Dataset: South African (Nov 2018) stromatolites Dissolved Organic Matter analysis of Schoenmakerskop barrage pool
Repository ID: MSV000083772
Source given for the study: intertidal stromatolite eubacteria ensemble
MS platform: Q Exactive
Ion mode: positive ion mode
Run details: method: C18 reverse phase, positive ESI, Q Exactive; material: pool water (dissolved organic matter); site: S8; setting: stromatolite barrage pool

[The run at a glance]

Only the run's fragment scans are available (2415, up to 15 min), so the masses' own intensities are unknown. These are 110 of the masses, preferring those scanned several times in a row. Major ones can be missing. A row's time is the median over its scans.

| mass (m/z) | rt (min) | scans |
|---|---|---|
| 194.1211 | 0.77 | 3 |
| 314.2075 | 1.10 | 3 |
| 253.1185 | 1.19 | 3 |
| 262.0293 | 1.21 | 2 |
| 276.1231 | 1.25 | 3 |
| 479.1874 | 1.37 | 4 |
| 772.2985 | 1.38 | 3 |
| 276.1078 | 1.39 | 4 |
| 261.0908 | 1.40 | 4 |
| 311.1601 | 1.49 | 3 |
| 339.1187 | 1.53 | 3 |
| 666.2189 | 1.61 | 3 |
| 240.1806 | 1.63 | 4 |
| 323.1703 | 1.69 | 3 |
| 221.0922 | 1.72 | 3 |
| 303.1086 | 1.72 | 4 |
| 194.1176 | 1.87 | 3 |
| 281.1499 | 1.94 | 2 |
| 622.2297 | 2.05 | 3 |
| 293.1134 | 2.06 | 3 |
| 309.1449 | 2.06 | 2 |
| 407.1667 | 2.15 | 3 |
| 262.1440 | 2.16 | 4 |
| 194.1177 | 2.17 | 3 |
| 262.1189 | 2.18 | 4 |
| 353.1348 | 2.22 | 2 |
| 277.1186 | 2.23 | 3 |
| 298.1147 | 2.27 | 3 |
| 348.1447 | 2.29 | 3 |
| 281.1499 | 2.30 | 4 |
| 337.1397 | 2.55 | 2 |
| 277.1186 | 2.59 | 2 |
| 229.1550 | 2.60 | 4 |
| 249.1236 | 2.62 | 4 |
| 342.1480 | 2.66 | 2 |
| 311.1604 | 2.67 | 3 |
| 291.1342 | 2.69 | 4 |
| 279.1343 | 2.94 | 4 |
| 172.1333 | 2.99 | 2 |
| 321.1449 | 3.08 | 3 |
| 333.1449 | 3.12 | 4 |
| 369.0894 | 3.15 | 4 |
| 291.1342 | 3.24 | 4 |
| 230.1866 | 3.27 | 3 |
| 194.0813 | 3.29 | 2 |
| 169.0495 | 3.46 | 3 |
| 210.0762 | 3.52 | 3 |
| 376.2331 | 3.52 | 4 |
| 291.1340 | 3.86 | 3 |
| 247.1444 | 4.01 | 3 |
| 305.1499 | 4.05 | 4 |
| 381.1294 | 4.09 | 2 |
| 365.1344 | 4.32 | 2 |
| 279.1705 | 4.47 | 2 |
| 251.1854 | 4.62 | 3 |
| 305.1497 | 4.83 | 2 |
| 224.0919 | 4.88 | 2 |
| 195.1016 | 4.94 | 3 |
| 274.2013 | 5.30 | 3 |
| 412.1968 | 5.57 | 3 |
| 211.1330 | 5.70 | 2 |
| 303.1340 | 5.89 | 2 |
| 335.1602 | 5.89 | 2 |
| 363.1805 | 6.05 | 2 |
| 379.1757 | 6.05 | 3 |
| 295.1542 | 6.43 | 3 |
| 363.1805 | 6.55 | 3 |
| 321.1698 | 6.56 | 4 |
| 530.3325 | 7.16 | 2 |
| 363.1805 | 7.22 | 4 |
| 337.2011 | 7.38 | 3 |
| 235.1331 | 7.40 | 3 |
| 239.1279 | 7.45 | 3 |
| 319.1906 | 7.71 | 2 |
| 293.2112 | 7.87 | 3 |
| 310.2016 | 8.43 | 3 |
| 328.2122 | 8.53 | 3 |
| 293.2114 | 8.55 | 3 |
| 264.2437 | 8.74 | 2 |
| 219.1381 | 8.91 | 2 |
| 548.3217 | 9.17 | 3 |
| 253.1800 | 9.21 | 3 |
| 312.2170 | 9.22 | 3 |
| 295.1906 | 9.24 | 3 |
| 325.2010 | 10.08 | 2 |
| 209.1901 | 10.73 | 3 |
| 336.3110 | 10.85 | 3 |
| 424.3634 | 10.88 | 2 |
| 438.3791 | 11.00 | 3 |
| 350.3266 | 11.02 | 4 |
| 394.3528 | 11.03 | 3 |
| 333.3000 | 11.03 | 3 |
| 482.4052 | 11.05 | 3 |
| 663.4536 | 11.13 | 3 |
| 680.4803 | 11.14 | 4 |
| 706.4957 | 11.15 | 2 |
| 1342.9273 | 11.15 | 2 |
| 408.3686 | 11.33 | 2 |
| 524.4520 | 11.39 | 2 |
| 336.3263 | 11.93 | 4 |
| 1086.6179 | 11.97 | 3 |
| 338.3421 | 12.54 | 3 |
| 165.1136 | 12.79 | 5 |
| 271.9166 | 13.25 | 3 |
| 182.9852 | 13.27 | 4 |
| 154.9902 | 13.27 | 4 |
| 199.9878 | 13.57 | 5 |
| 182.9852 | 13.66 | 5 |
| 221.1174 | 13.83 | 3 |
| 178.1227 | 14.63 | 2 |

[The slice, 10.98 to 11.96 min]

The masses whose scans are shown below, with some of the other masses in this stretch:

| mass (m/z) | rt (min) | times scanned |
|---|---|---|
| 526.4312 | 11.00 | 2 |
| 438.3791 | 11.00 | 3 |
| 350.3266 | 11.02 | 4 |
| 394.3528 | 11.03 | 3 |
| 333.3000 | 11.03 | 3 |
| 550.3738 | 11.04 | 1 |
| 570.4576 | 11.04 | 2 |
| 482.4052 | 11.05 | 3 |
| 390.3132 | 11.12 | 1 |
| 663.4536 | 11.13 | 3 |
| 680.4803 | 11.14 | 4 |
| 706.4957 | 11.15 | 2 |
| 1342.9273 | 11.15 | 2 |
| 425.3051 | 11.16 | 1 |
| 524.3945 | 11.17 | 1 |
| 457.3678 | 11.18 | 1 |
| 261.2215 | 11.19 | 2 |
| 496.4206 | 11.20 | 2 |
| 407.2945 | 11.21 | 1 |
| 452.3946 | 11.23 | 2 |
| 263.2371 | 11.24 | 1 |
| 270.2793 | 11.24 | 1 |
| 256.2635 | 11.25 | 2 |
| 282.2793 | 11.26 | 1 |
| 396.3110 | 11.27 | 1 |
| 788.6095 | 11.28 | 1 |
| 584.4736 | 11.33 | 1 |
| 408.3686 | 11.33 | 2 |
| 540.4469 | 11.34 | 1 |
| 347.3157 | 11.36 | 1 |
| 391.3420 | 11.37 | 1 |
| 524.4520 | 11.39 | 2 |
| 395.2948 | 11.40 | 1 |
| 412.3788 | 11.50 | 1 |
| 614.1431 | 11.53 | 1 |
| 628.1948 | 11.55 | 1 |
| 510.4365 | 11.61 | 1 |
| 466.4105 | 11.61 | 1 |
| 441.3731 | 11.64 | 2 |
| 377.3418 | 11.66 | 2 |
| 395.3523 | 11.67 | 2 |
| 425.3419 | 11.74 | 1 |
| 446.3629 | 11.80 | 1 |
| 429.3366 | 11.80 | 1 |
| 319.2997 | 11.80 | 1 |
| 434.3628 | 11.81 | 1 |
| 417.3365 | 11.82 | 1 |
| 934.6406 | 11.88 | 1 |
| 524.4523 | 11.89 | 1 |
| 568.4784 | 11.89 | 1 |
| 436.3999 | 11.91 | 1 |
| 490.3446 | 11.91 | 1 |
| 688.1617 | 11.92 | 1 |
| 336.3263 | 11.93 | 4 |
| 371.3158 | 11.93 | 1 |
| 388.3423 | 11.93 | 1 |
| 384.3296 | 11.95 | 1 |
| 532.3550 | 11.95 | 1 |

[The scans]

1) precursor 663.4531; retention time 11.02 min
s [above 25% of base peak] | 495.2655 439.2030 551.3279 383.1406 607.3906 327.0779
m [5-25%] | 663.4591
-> Tris(2,4-di-tert-butylphenyl)phosphate, C42H63O4P, [M+H]+, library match (level 2). SMILES CC(C)(C)c1ccc(OP(=O)(Oc2ccc(C(C)(C)C)cc2C(C)(C)C)Oc2ccc(C(C)(C)C)cc2C(C)(C)C)c(C(C)(C)C)c1.
Annotated peaks: 663.4591 precursor; 607.3906 C38H56O4P+ (loss of C4H8); 551.3279 C34H48O4P+ (loss of C8H16); 495.2655 C30H40O4P+ (loss of C12H24); 439.2030 C26H32O4P+; 383.1406 C22H24O4P+

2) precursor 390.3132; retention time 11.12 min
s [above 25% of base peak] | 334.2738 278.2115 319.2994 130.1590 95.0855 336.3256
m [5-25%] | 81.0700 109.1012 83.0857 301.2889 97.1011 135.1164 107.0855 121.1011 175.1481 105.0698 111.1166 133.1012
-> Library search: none. Formula: undetermined. By mass alone: 135.1164 C10H15+, 130.1590 C8H20N+, 111.1166 C8H15+, 109.1012 C8H13+, 107.0855 C8H11+, 105.0698 C8H9+, 97.1011 C7H13+, 95.0855 C7H11+, 83.0857 C6H11+, 81.0700 C6H9+.

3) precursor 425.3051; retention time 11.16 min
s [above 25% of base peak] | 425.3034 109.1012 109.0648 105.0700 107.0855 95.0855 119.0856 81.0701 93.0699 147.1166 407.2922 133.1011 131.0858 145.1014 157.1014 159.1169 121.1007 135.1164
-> The ion is C28H41O3+.
Annotated peaks: 425.3034 precursor; 159.1169 C12H15+; 157.1014 C12H13+; 147.1166 C11H15+; 145.1014 C11H13+; 135.1164 C10H15+; 131.0858 C10H11+; 119.0856 C9H11+; 109.1012 C8H13+; 109.0648 C7H9O+; 107.0855 C8H11+; 105.0700 C8H9+; 95.0855 C7H11+; 93.0699 C7H9+; 81.0701 C6H9+

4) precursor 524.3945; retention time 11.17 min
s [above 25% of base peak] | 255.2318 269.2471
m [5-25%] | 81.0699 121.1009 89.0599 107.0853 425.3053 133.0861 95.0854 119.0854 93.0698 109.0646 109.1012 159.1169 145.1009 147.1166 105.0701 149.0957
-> The ion is C30H54NO6+.
Annotated peaks: 425.3053 C28H41O3+; 269.2471 C17H33O2+; 255.2318 C16H31O2+; 159.1169 C12H15+; 149.0957 C10H13O+; 147.1166 C11H15+; 145.1009 C11H13+; 119.0854 C9H11+; 109.1012 C8H13+; 109.0646 C7H9O+; 107.0853 C8H11+; 105.0701 C8H9+; 95.0854 C7H11+; 93.0698 C7H9+; 81.0699 C6H9+

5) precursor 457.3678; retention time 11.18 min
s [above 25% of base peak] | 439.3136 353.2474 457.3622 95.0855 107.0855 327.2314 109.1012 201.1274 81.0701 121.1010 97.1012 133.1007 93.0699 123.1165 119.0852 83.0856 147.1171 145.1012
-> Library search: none. Formula: undetermined. By mass alone: 147.1171 C11H15+, 145.1012 C11H13+, 123.1165 C9H15+, 119.0852 C9H11+, 109.1012 C8H13+, 107.0855 C8H11+, 97.1012 C7H13+, 95.0855 C7H11+, 93.0699 C7H9+, 83.0856 C6H11+, 81.0701 C6H9+.

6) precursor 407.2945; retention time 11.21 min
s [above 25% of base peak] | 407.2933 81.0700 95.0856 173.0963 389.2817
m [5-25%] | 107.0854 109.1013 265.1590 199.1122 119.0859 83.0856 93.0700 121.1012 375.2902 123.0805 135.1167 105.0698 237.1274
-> Ion formula probably C28H39O2+.
Annotated peaks: 407.2933 precursor; 265.1590 C19H21O+ (loss of C9H18O); 237.1274 C17H17O+ (loss of C11H22O); 199.1122 C14H15O+; 173.0963 C12H13O+; 135.1167 C10H15+; 123.0805 C8H11O+; 119.0859 C9H11+; 109.1013 C8H13+; 107.0854 C8H11+; 105.0698 C8H9+; 95.0856 C7H11+; 93.0700 C7H9+; 83.0856 C6H11+; 81.0700 C6H9+

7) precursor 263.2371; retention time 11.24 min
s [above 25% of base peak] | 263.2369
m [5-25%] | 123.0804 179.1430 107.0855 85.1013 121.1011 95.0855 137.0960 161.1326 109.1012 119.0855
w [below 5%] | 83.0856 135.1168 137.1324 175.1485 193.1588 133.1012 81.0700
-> The ion is C18H31O+.
Annotated peaks: 263.2369 precursor; 193.1588 C13H21O+ (loss of C5H10); 179.1430 C12H19O+ (loss of C6H12); 175.1485 C13H19+ (loss of C5H12O); 161.1326 C12H17+ (loss of C6H14O); 137.1324 C10H17+ (loss of C8H14O); 137.0960 C9H13O+ (loss of C9H18); 135.1168 C10H15+ (loss of C8H16O); 123.0804 C8H11O+ (loss of C10H20); 119.0855 C9H11+ (loss of C9H20O); 109.1012 C8H13+ (loss of C10H18O); 107.0855 C8H11+ (loss of C10H20O); 95.0855 C7H11+ (loss of C11H20O); 85.1013 C6H13+ (loss of C12H18O); 83.0856 C6H11+ (loss of C12H20O); 81.0700 C6H9+ (loss of C12H22O)

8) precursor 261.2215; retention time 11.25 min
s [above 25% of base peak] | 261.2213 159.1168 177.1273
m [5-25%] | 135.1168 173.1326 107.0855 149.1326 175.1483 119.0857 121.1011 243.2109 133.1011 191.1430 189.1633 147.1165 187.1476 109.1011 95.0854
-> The ion is C18H29O+. Possibly formed in the source.
Annotated peaks: 261.2213 precursor; 243.2109 C18H27+ (loss of H2O); 191.1430 C13H19O+ (loss of C5H10); 189.1633 C14H21+ (loss of C4H8O); 187.1476 C14H19+ (loss of C4H10O); 177.1273 C12H17O+ (loss of C6H12); 175.1483 C13H19+ (loss of C5H10O); 173.1326 C13H17+ (loss of C5H12O); 159.1168 C12H15+ (loss of C6H14O); 149.1326 C11H17+ (loss of C7H12O); 147.1165 C11H15+ (loss of C7H14O); 135.1168 C10H15+ (loss of C8H14O); 119.0857 C9H11+ (loss of C9H18O); 109.1011 C8H13+ (loss of C10H16O); 107.0855 C8H11+ (loss of C10H18O); 95.0854 C7H11+ (loss of C11H18O)

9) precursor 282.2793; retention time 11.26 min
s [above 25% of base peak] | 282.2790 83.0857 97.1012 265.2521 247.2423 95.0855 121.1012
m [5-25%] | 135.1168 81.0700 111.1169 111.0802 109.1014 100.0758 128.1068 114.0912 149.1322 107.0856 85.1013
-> Level 3: C18H35NO | [M+H]+ | FA 18:1 amide or isomer. Double-bond position and branching are not determined.
Annotated peaks: 282.2790 precursor; 265.2521 C18H33O+ (loss of NH3); 247.2423 C18H31+ (loss of H2O + NH3); 149.1322 C11H17+; 135.1168 C10H15+; 128.1068 C7H14NO+ (loss of C11H22); 114.0912 C6H12NO+ (loss of C12H24); 111.1169 C8H15+ (loss of C10H21NO); 111.0802 C7H11O+ (loss of C11H25N); 109.1014 C8H13+ (loss of C10H23NO); 107.0856 C8H11+; 100.0758 C5H10NO+ (loss of C13H26); 97.1012 C7H13+ (loss of C11H23NO); 95.0855 C7H11+ (loss of C11H25NO); 85.1013 C6H13+ (loss of C12H23NO); 83.0857 C6H11+ (loss of C12H25NO); 81.0700 C6H9+

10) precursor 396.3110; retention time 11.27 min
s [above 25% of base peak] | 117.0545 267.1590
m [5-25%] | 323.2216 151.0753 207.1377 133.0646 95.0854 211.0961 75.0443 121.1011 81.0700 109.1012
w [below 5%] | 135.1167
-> The ion is C23H42NO4+. Class: Benzene and substituted derivatives.
Annotated peaks: 323.2216 C19H31O4+ (loss of C4H11N); 267.1590 C15H23O4+ (loss of C8H19N); 211.0961 C11H15O4+ (loss of C12H27N); 207.1377 C13H19O2+ (loss of C10H23NO2); 151.0753 C9H11O2+; 135.1167 C10H15+; 133.0646 C9H9O+; 117.0545 C5H9O3+; 109.1012 C8H13+; 95.0854 C7H11+; 81.0700 C6H9+; 75.0443 C3H7O2+

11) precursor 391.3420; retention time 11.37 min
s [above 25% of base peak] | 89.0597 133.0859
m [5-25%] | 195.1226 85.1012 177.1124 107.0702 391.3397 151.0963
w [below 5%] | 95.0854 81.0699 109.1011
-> The ion is C22H47O5+.
Annotated peaks: 391.3397 precursor; 195.1226 C8H19O5+ (loss of C14H28); 151.0963 C6H15O4+; 109.1011 C8H13+; 107.0702 C4H11O3+; 95.0854 C7H11+; 85.1012 C6H13+; 81.0699 C6H9+

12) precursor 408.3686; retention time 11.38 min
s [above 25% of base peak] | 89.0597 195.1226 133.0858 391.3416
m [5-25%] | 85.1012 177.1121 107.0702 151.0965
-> Tentatively 2-[2-[2-(2-tetradecoxyethoxy)ethoxy]ethoxy]ethanol, CCCCCCCCCCCCCCOCCOCCOCCOCCO or a related isomer (C22H46O5, [M+NH4]+).
Annotated peaks: 391.3416 C22H47O5+ (loss of NH3); 195.1226 C8H19O5+; 151.0965 C6H15O4+; 107.0702 C4H11O3+; 85.1012 C6H13+

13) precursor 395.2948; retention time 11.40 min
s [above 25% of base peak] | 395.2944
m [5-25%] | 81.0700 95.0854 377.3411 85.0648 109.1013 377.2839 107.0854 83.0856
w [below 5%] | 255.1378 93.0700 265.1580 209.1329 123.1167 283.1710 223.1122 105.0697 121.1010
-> The ion is C27H39O2+.
Annotated peaks: 395.2944 precursor; 377.2839 C27H37O+ (loss of H2O); 265.1580 C19H21O+ (loss of C8H18O); 255.1378 C17H19O2+ (loss of C10H20); 223.1122 C16H15O+ (loss of C11H24O); 209.1329 C16H17+ (loss of C11H22O2); 123.1167 C9H15+; 109.1013 C8H13+; 107.0854 C8H11+; 105.0697 C8H9+; 95.0854 C7H11+; 93.0700 C7H9+; 85.0648 C5H9O+; 83.0856 C6H11+; 81.0700 C6H9+
Candidates for C27H40O3 [M+H-H2O]+, with the chance of each: CC(C)CCCC(C)C1CCC2(O)C3=CC(=O)C4=CC(=O)CCC4(C)C3CCC12C (0.18); CC(C)CCCC(C)C1CC(=O)C2=C3C(=O)CC4CC(=O)CCC4(C)C3CCC21C (0.04); something else (0.78)

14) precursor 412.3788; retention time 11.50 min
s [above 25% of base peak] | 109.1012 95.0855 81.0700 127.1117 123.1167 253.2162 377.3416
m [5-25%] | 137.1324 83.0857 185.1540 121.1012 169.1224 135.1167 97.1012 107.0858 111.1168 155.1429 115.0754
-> Likely formula C25H46O3 ([M+NH4]+, ion C25H50NO3+).
Annotated peaks: 377.3416 C25H45O2+ (loss of H2O + NH3); 253.2162 C16H29O2+ (loss of C9H21NO); 185.1540 C11H21O2+; 169.1224 C10H17O2+; 155.1429 C10H19O+; 137.1324 C10H17+; 135.1167 C10H15+; 127.1117 C8H15O+; 123.1167 C9H15+; 115.0754 C6H11O2+; 111.1168 C8H15+; 109.1012 C8H13+; 107.0858 C8H11+; 97.1012 C7H13+; 95.0855 C7H11+; 83.0857 C6H11+; 81.0700 C6H9+

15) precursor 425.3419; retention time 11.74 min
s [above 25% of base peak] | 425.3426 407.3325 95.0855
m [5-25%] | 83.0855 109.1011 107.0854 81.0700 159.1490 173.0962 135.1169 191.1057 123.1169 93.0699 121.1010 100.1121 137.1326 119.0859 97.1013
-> The ion is C29H45O2+.
Annotated peaks: 425.3426 precursor; 191.1057 C12H15O2+; 173.0962 C12H13O+; 137.1326 C10H17+; 135.1169 C10H15+; 123.1169 C9H15+; 119.0859 C9H11+; 109.1011 C8H13+; 107.0854 C8H11+; 97.1013 C7H13+; 95.0855 C7H11+; 93.0699 C7H9+; 83.0855 C6H11+; 81.0700 C6H9+

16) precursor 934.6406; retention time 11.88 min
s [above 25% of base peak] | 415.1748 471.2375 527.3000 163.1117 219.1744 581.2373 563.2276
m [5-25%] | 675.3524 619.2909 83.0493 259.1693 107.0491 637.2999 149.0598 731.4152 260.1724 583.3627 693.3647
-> Likely CC(C)(C)c1cc(CCC(=O)OCC(CO)(COC(=O)CCc2cc(C(C)(C)C)c(O)c(C(C)(C)C)c2)COC(=O)CCc2cc(C(C)(C)C)c(O)c(C(C)(C)C)c2)cc(C(C)(C)C)c1O (C56H84O10, [M+NH4]+).
Annotated peaks: 693.3647 C40H53O10+; 637.2999 C36H45O10+; 583.3627 C35H51O7+; 581.2373 C32H37O10+; 527.3000 C31H43O7+; 471.2375 C27H35O7+; 415.1748 C23H27O7+; 259.1693 C17H23O2+; 219.1744 C15H23O+; 163.1117 C11H15O+; 149.0598 C9H9O2+; 107.0491 C7H7O+ hydroxybenzyl; 83.0493 C5H7O+
Candidates for C56H84O10 [M+NH4]+, with the chance of each: CC(C)(C)c1cc(CCC(=O)OCC(CO)(COC(=O)CCc2cc(C(C)(C)C)c(O)c(C(C)(C)C)c2)COC(=O)CCc2cc(C(C)(C)C)c(O)c(C(C)(C)C)c2)cc(C(C)(C)C)c1O (0.74); something else (0.26)

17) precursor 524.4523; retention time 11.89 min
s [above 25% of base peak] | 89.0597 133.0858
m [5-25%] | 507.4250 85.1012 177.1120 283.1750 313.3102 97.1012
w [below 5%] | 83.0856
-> Tentatively CCCCCCCCCCCCCCCCOCCOCCOCCOCCOCCOCCO or a related isomer (C28H58O7, [M+NH4]+). Class: Organooxygen compounds.
Annotated peaks: 507.4250 C28H59O7+ (loss of NH3); 283.1750 C12H27O7+; 97.1012 C7H13+; 85.1012 C6H13+; 83.0856 C6H11+

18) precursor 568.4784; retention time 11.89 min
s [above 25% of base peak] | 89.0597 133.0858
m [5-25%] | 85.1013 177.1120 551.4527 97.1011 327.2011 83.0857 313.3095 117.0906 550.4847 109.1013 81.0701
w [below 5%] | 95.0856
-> Tentatively CCCCCCCCCCCCCCCCOCCOCCOCCOCCOCCOCCOCCO or a related isomer (C30H62O8, [M+NH4]+).
Annotated peaks: 551.4527 C30H63O8+ (loss of NH3); 327.2011 C14H31O8+; 117.0906 C6H13O2+; 109.1013 C8H13+; 97.1011 C7H13+; 95.0856 C7H11+; 85.1013 C6H13+; 83.0857 C6H11+; 81.0701 C6H9+

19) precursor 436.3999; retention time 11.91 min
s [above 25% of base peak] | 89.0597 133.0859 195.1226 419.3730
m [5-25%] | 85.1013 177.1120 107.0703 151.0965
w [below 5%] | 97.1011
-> [M+NH4]+ of C24H50O5; probably 2-[2-[2-(2-hexadecoxyethoxy)ethoxy]ethoxy]ethanol, CCCCCCCCCCCCCCCCOCCOCCOCCOCCO or a near isomer. Class: Organooxygen compounds.
Annotated peaks: 419.3730 C24H51O5+ (loss of NH3); 195.1226 C8H19O5+; 151.0965 C6H15O4+; 107.0703 C4H11O3+; 97.1011 C7H13+; 85.1013 C6H13+

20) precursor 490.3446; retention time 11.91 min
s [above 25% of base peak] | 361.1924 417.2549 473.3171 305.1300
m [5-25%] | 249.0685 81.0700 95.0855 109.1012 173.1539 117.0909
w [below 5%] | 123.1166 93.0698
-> Likely formula C29H45O3P ([M+NH4]+, ion C29H49NO3P+). Class: Benzene and substituted derivatives.
Annotated peaks: 473.3171 C29H46O3P+ (loss of NH3); 417.2549 C25H38O3P+ (loss of C4H11N); 361.1924 C21H30O3P+ (loss of C8H19N); 305.1300 C17H22O3P+ (loss of C12H27N); 123.1166 C9H15+; 109.1012 C8H13+; 95.0855 C7H11+; 93.0698 C7H9+; 81.0700 C6H9+

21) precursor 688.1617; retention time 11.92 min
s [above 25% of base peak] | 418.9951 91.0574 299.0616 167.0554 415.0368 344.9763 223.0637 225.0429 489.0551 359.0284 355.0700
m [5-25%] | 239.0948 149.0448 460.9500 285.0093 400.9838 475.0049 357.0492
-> Likely siloxane background ion.

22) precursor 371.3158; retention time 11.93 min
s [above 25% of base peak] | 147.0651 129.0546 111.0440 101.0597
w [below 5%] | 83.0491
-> Likely Di(2-ethylhexyl) adipate, CCCCC(CC)COC(=O)CCCCC(=O)OCC(CC)CCCC (C22H42O4, [M+H]+). Class: Fatty Acyls.
Annotated peaks: 147.0651 C6H11O4+; 129.0546 C6H9O3+; 111.0440 C6H7O2+; 101.0597 C5H9O2+; 83.0491 C5H7O+
Candidates for C22H42O4 [M+H]+, with the chance of each: Di(2-ethylhexyl) adipate, CCCCC(CC)COC(=O)CCCCC(=O)OCC(CC)CCCC (0.87); something else (0.13)

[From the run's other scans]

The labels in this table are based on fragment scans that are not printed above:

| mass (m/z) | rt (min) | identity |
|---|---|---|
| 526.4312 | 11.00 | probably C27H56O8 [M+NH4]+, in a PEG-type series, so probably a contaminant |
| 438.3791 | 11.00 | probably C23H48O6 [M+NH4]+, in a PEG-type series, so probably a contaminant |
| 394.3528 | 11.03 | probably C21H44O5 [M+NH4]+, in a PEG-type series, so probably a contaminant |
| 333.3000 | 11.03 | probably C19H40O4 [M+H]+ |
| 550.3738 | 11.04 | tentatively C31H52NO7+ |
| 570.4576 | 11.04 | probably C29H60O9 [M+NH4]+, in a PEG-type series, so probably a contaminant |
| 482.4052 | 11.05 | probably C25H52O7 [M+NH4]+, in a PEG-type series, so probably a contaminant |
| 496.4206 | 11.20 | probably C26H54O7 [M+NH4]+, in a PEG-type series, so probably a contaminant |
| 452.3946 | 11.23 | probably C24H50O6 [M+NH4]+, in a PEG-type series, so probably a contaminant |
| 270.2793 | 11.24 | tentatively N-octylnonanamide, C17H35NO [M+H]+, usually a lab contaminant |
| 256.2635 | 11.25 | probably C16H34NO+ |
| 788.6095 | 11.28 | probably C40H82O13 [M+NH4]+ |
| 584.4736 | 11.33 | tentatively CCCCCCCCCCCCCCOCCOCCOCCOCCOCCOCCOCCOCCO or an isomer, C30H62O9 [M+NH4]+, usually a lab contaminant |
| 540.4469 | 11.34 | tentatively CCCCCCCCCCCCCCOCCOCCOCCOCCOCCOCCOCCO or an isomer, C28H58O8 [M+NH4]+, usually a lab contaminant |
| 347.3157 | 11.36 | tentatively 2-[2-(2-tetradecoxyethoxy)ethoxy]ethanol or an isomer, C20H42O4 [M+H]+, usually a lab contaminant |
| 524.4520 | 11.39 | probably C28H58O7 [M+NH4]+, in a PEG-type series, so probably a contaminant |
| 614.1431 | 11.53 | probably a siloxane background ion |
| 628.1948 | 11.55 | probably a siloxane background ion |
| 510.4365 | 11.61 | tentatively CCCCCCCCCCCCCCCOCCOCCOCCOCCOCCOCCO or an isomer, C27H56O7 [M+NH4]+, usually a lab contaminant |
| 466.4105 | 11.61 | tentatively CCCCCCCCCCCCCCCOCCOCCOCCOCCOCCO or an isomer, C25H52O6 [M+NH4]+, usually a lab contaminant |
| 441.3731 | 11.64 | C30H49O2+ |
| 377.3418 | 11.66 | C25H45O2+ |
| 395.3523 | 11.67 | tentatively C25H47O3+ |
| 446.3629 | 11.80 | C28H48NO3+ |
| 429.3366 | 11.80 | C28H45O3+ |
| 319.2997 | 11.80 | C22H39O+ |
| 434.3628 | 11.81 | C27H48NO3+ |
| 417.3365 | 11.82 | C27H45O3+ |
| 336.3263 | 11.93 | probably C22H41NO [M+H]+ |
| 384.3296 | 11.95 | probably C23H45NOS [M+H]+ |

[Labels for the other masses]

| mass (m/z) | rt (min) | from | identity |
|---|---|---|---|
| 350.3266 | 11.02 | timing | probably [M+NH4]+ of the molecule that gives 333.3000 (C19H40O4) |
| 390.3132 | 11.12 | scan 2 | unassigned |
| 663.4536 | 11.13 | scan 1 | putatively Tris(2,4-di-tert-butylphenyl)phosphate, C42H63O4P [M+H]+, usually a lab contaminant |
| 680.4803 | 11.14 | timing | probably [M+NH4]+ of the molecule that gives 663.4536 (putatively Tris(2,4-di-tert-butylphenyl)phosphate), usually a lab contaminant |
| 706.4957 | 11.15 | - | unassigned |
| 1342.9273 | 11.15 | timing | probably [2M+NH4]+ of the molecule that gives 663.4536 (putatively Tris(2,4-di-tert-butylphenyl)phosphate), usually a lab contaminant |
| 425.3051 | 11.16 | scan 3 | C28H41O3+ |
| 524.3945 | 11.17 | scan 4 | C30H54NO6+ |
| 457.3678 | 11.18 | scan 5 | unassigned |
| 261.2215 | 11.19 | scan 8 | C18H29O+ |
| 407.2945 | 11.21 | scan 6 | tentatively C28H39O2+ |
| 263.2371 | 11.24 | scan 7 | C18H31O+ |
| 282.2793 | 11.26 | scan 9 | tentatively FA 18:1 amide or an isomer, C18H35NO [M+H]+, usually a lab contaminant |
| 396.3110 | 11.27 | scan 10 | C23H42NO4+ |
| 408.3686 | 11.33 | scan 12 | tentatively 2-[2-[2-(2-tetradecoxyethoxy)ethoxy]ethoxy]ethanol or an isomer, C22H46O5 [M+NH4]+, usually a lab contaminant |
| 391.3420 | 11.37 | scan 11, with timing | probably [M+H]+ of the molecule that gives 408.3686 (C22H46O5), usually a lab contaminant |
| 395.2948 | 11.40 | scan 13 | C27H39O2+ |
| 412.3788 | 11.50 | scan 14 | probably C25H46O3 [M+NH4]+ |
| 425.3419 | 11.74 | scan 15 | C29H45O2+ |
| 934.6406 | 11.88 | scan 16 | likely CC(C)(C)c1cc(CCC(=O)OCC(CO)(COC(=O)CCc2cc(C(C)(C)C)c(O)c(C(C)(C)C)c2)COC(=O)CCc2cc(C(C)(C)C)c(O)c(C(C)(C)C)c2)cc(C(C)(C)C)c1O, C56H84O10 [M+NH4]+, usually a lab contaminant |
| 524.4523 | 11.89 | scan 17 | tentatively CCCCCCCCCCCCCCCCOCCOCCOCCOCCOCCOCCO or an isomer, C28H58O7 [M+NH4]+, usually a lab contaminant |
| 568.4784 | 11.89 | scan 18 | tentatively CCCCCCCCCCCCCCCCOCCOCCOCCOCCOCCOCCOCCO or an isomer, C30H62O8 [M+NH4]+, usually a lab contaminant |
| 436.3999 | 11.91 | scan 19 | likely 2-[2-[2-(2-hexadecoxyethoxy)ethoxy]ethoxy]ethanol or an isomer, C24H50O5 [M+NH4]+, usually a lab contaminant |
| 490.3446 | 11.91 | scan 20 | probably C29H45O3P [M+NH4]+ |
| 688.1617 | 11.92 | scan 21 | probably a siloxane background ion |
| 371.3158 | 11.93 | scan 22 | likely Di(2-ethylhexyl) adipate, C22H42O4 [M+H]+, usually a lab contaminant |
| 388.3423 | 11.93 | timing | probably [M+NH4]+ of the molecule that gives 371.3158 (likely Di(2-ethylhexyl) adipate), usually a lab contaminant |
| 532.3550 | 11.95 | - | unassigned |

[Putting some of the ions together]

- At 11.03 min, 2 masses probably come from one molecule, C19H40O4: 333.3000 [M+H]+ and 350.3266 [M+NH4]+.
- At 11.13 min, 3 masses probably come from one molecule, putatively Tris(2,4-di-tert-butylphenyl)phosphate (C42H63O4P), usually a lab contaminant: 663.4536 [M+H]+, 680.4803 [M+NH4]+ and 1342.9273 [2M+NH4]+.
- At 11.33 min, 2 masses probably come from one molecule, tentatively 2-[2-[2-(2-tetradecoxyethoxy)ethoxy]ethoxy]ethanol or an isomer (C22H46O5), usually a lab contaminant: 408.3686 [M+NH4]+ and 391.3420 [M+H]+.
- At 11.93 min, 2 masses probably come from one molecule, likely Di(2-ethylhexyl) adipate (C22H42O4), usually a lab contaminant: 371.3158 [M+H]+ and 388.3423 [M+NH4]+.